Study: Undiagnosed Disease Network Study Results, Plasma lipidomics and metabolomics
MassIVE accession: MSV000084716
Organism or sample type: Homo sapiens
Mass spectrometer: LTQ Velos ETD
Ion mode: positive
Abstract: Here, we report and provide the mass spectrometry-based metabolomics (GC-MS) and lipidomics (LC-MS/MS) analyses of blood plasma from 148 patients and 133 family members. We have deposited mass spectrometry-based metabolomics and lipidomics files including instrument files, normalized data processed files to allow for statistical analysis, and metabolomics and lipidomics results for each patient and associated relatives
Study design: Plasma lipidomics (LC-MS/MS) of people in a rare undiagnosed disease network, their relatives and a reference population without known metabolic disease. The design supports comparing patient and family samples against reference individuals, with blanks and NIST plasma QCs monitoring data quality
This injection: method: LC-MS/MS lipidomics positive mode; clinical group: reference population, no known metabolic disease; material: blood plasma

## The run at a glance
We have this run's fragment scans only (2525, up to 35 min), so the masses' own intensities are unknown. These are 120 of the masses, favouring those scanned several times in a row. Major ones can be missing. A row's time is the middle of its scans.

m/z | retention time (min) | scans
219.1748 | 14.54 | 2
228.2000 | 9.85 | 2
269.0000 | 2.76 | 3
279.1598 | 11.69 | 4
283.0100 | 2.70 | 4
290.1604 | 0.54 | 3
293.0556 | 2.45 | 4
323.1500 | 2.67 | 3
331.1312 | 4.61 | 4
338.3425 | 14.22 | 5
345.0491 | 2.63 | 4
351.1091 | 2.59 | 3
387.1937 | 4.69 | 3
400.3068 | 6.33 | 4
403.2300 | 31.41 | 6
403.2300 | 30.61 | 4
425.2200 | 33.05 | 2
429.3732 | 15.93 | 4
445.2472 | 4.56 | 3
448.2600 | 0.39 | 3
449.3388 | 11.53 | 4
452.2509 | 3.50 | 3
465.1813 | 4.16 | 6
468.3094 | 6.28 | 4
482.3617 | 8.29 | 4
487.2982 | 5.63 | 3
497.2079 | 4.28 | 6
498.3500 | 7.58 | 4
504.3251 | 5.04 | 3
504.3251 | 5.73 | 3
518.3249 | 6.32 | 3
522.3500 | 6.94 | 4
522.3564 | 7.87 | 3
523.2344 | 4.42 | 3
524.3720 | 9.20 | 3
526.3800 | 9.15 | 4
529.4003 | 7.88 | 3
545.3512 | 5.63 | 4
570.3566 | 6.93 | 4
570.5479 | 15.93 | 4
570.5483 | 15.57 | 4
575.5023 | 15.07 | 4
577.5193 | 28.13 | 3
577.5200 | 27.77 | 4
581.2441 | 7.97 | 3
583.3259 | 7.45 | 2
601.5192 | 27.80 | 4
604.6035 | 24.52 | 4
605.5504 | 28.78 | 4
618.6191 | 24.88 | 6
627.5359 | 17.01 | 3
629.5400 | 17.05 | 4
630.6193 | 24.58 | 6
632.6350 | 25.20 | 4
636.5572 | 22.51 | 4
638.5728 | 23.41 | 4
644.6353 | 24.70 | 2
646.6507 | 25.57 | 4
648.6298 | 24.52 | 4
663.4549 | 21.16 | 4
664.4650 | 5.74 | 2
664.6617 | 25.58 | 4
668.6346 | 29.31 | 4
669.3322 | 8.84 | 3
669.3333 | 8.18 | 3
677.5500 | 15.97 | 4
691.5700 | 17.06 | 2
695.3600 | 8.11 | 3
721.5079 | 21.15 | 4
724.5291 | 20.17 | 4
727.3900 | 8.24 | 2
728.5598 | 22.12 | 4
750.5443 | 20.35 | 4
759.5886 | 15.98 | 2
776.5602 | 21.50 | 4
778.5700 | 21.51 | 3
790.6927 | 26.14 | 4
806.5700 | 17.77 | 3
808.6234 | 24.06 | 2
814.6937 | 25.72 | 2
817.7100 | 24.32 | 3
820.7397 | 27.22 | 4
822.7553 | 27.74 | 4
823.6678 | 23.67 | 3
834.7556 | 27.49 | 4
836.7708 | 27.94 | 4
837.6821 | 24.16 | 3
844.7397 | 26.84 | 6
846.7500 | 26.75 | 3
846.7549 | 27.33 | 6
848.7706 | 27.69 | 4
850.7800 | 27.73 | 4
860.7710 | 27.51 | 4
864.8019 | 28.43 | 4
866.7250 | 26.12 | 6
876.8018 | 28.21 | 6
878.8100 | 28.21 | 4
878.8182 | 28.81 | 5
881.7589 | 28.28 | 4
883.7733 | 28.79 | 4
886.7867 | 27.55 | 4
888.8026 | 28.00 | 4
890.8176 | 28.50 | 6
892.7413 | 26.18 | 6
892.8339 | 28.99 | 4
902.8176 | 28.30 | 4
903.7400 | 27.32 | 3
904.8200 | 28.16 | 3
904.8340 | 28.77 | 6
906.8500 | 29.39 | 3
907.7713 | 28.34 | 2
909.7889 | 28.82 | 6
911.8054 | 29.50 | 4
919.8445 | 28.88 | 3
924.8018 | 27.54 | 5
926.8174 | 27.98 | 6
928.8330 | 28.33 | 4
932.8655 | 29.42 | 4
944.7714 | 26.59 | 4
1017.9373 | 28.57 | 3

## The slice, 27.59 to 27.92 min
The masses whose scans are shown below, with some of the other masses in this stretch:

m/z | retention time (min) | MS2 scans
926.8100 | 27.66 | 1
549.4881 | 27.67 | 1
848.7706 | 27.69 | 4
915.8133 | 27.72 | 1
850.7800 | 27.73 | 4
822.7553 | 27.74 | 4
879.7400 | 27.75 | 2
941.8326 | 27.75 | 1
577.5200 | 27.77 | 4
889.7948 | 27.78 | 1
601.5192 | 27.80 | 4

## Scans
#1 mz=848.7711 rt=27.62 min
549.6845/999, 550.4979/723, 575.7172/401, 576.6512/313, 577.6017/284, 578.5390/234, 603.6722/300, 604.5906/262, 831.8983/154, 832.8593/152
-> Ion formula probably C53H102NO6+.

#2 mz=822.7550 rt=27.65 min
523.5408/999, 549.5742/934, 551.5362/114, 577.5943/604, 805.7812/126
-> Ion formula probably C51H100NO6+.

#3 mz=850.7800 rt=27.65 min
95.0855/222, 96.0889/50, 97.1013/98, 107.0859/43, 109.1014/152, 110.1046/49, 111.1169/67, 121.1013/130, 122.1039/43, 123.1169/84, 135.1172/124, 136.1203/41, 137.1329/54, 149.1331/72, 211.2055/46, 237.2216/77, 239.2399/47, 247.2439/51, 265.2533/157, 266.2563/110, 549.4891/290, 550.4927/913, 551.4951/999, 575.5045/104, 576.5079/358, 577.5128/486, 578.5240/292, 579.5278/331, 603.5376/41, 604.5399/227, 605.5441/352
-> Ion formula probably C53H102NO6+. The selected precursor is its M+2 isotope peak.

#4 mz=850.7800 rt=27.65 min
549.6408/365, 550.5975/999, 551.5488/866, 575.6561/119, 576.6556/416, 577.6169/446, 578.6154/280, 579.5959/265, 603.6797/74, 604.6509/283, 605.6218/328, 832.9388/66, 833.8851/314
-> Ion formula probably C53H102NO6+. The selected precursor is its M+2 isotope peak.

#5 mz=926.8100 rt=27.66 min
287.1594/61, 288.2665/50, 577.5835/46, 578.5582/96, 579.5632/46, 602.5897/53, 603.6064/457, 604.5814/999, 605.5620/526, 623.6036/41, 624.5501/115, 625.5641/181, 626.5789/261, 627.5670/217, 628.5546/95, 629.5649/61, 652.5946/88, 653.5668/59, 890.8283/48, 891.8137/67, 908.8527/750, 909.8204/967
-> Ion formula C59H106NO6+; adduct and structure open. The selected precursor is its M+2 isotope peak.

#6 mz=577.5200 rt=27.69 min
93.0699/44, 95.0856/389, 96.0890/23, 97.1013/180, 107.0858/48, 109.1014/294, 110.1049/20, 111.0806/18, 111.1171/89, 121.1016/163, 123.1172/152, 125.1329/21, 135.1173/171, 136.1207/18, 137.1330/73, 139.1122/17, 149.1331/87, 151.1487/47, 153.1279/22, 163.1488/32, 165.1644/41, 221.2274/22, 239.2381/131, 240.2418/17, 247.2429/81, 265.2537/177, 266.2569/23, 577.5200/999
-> Ion formula C37H69O4+; adduct and structure open. (p = 1.00). Likely class: Glycerolipids.
Fragment ions:
577.5200: precursor
265.2537: C18H33O+
247.2429: C18H31+
239.2381: C16H31O+
221.2274: C16H29+
165.1644: C12H21+
163.1488: C12H19+
153.1279: C10H17O+
151.1487: C11H19+
149.1331: C11H17+
139.1122: C9H15O+
137.1330: C10H17+
135.1173: C10H15+
125.1329: C9H17+
123.1172: C9H15+
121.1016: C9H13+
111.1171: C8H15+
111.0806: C7H11O+
109.1014: C8H13+
107.0858: C8H11+
97.1013: C7H13+
95.0856: C7H11+
93.0699: C7H9+

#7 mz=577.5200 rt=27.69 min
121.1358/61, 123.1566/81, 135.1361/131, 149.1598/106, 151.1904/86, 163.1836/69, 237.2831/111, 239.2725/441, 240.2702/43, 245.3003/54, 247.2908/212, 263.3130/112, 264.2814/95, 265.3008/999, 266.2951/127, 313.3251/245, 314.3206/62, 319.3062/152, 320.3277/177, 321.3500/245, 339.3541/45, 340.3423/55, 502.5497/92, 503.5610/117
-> Ion formula C37H69O4+; adduct and structure open. A better scan would help confirm this.

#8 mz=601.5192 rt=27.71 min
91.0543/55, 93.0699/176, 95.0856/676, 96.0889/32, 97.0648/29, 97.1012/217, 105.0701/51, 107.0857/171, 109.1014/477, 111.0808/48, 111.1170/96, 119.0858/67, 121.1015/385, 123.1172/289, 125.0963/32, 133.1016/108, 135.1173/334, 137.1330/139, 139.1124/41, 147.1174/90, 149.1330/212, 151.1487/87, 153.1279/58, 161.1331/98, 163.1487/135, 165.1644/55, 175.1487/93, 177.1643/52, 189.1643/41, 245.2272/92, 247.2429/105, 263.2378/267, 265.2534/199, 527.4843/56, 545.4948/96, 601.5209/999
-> Ion formula probably C39H69O4+. (p = 0.85).
Fragment ions:
601.5209: precursor
545.4948: C36H65O3+ (loss of C3H4O)
527.4843: C36H63O2+ (loss of C3H6O2)
265.2534: C18H33O+
263.2378: C18H31O+
247.2429: C18H31+
245.2272: C18H29+
189.1643: C14H21+
177.1643: C13H21+
175.1487: C13H19+
165.1644: C12H21+
163.1487: C12H19+
161.1331: C12H17+
153.1279: C10H17O+
151.1487: C11H19+
149.1330: C11H17+
147.1174: C11H15+
139.1124: C9H15O+
137.1330: C10H17+
135.1173: C10H15+
133.1016: C10H13+
125.0963: C8H13O+
123.1172: C9H15+
121.1015: C9H13+
119.0858: C9H11+
111.1170: C8H15+
111.0808: C7H11O+
109.1014: C8H13+
107.0857: C8H11+
105.0701: C8H9+
97.1012: C7H13+
97.0648: C6H9O+
95.0856: C7H11+
93.0699: C7H9+
91.0543: C7H7+

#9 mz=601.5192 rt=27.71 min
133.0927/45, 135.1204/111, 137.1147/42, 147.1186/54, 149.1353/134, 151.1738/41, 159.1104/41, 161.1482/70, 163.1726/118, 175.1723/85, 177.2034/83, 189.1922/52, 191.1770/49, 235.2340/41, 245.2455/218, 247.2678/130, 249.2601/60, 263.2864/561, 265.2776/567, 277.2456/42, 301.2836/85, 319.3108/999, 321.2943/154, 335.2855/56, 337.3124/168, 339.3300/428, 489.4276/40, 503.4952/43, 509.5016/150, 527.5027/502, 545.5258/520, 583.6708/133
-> Ion formula probably C39H69O4+. A better scan would help confirm this.

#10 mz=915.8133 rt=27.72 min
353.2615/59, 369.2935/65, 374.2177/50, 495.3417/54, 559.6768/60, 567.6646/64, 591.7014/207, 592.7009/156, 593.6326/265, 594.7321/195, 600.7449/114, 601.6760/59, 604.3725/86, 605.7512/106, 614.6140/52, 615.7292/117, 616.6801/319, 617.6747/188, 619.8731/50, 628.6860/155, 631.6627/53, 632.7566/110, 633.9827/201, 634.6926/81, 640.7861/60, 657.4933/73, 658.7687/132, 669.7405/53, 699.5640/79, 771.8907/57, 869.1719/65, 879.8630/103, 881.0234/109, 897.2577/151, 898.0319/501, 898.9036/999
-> Ion formula probably C57H107N2O6+. Another ion of the same compound would help confirm this.

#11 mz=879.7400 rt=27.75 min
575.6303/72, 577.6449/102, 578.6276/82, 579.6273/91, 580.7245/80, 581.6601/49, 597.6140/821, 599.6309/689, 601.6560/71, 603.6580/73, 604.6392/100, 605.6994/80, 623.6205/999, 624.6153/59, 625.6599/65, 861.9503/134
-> Ion formula C55H100NaO6+; adduct and structure open. A better scan would help confirm this.

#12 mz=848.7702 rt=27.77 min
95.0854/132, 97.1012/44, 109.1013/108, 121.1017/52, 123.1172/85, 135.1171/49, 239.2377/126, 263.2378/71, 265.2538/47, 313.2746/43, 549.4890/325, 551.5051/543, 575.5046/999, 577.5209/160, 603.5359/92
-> [M+NH4]+ of TG 50:2, C53H98O6 (rule-based lipid annotation).
Fragment ions:
603.5359: C39H71O4+
577.5209: C37H69O4+
575.5046: C37H67O4+
551.5051: C35H67O4+
549.4890: C35H65O4+
313.2746: C19H37O3+
265.2538: C18H33O+
263.2378: C18H31O+
239.2377: C16H31O+
135.1171: C10H15+
123.1172: C9H15+
121.1017: C9H13+
109.1013: C8H13+
97.1012: C7H13+
95.0854: C7H11+

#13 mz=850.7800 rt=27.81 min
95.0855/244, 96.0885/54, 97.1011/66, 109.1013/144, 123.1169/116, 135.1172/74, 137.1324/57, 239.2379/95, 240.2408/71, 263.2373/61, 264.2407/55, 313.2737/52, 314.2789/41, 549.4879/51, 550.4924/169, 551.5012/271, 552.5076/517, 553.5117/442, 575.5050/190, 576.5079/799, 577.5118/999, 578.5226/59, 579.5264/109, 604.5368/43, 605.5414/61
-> Ion formula probably C53H102NO6+. The selected precursor is its M+2 isotope peak.

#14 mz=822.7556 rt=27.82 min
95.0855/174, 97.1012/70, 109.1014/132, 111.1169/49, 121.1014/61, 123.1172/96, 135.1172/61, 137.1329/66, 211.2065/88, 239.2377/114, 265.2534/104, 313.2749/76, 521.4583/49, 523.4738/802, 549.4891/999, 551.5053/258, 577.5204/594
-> Lipid: TG 48:1 (C51H96O6, [M+NH4]+). Sum composition; the individual chains are not resolved.
Fragment ions:
577.5204: C37H69O4+
551.5053: C35H67O4+
549.4891: C35H65O4+
523.4738: C33H63O4+
521.4583: C33H61O4+
313.2749: C19H37O3+
265.2534: C18H33O+
239.2377: C16H31O+
211.2065: C14H27O+
137.1329: C10H17+
135.1172: C10H15+
123.1172: C9H15+
121.1014: C9H13+
111.1169: C8H15+
109.1014: C8H13+
97.1012: C7H13+
95.0855: C7H11+

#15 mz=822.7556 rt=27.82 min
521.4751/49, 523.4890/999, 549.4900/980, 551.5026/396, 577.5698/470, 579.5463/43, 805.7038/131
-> [M+NH4]+ of TG 48:1, C51H96O6 (rule-based lipid annotation).
Fragment ions:
551.5026: C35H67O4+
549.4900: C35H65O4+

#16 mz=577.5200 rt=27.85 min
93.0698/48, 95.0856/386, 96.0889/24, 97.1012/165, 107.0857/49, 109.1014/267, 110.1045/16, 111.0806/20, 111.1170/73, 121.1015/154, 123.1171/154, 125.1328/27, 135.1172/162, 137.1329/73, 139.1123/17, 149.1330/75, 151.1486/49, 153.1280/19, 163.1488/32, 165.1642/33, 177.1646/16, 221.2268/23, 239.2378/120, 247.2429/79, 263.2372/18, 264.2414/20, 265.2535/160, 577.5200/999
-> Ion formula C37H69O4+; adduct and structure open. (p = 1.00). Likely class: Glycerolipids.
Fragment ions:
577.5200: precursor
265.2535: C18H33O+
263.2372: C18H31O+
247.2429: C18H31+
239.2378: C16H31O+
221.2268: C16H29+
177.1646: C13H21+
165.1642: C12H21+
163.1488: C12H19+
153.1280: C10H17O+
151.1486: C11H19+
149.1330: C11H17+
139.1123: C9H15O+
137.1329: C10H17+
135.1172: C10H15+
125.1328: C9H17+
123.1171: C9H15+
121.1015: C9H13+
111.1170: C8H15+
111.0806: C7H11O+
109.1014: C8H13+
107.0857: C8H11+
97.1012: C7H13+
95.0856: C7H11+
93.0698: C7H9+

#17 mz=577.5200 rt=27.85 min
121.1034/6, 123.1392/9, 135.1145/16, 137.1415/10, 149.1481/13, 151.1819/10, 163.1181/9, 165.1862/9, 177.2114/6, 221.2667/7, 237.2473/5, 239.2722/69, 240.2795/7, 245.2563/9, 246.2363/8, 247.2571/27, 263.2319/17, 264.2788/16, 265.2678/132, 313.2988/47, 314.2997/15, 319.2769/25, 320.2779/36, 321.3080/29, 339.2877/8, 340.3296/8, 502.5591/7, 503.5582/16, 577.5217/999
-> Ion formula C37H69O4+; adduct and structure open. A better scan would help confirm this.

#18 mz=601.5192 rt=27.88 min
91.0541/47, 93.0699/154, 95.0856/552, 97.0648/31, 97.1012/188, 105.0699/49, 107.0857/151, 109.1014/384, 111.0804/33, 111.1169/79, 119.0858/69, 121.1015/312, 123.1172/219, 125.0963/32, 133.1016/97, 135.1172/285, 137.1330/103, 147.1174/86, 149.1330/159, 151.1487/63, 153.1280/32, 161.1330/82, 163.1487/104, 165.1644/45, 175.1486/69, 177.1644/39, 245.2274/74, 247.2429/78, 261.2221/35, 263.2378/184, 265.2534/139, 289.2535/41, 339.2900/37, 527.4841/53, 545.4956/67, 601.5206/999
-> Ion formula probably C39H69O4+. (p = 0.85).
Fragment ions:
601.5206: precursor
545.4956: C36H65O3+ (loss of C3H4O)
527.4841: C36H63O2+ (loss of C3H6O2)
339.2900: C21H39O3+
289.2535: C20H33O+
265.2534: C18H33O+
263.2378: C18H31O+
261.2221: C18H29O+
247.2429: C18H31+
245.2274: C18H29+
177.1644: C13H21+
175.1486: C13H19+
165.1644: C12H21+
163.1487: C12H19+
161.1330: C12H17+
153.1280: C10H17O+
151.1487: C11H19+
149.1330: C11H17+
147.1174: C11H15+
137.1330: C10H17+
135.1172: C10H15+
133.1016: C10H13+
125.0963: C8H13O+
123.1172: C9H15+
121.1015: C9H13+
119.0858: C9H11+
111.1169: C8H15+
111.0804: C7H11O+
109.1014: C8H13+
107.0857: C8H11+
105.0699: C8H9+
97.1012: C7H13+
97.0648: C6H9O+
95.0856: C7H11+
93.0699: C7H9+
91.0541: C7H7+

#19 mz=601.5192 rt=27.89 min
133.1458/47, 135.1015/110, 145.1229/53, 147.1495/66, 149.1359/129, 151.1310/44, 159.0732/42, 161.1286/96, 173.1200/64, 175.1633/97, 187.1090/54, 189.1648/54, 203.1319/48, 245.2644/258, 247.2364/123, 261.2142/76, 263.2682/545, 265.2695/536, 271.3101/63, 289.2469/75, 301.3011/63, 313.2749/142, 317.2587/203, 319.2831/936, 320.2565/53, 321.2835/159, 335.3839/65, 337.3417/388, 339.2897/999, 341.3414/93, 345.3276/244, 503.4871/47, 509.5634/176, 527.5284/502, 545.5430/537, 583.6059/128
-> Ion formula probably C39H69O4+.

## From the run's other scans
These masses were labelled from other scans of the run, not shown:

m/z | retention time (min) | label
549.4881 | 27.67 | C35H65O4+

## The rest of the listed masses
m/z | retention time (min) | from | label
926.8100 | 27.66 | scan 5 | perhaps an isotope peak of C59H106NO6+
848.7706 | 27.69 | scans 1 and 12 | TG 50:2, C53H98O6 [M+NH4]+
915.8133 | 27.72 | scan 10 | tentatively C57H107N2O6+
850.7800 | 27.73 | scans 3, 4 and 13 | perhaps an isotope peak of C53H102NO6+
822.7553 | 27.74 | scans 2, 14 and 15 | TG 48:1, C51H96O6 [M+NH4]+
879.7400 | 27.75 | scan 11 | probably C55H100NaO6+
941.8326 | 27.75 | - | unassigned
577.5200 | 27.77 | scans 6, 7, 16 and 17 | C37H69O4+
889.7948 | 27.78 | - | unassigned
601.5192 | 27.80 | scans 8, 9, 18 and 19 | tentatively C39H69O4+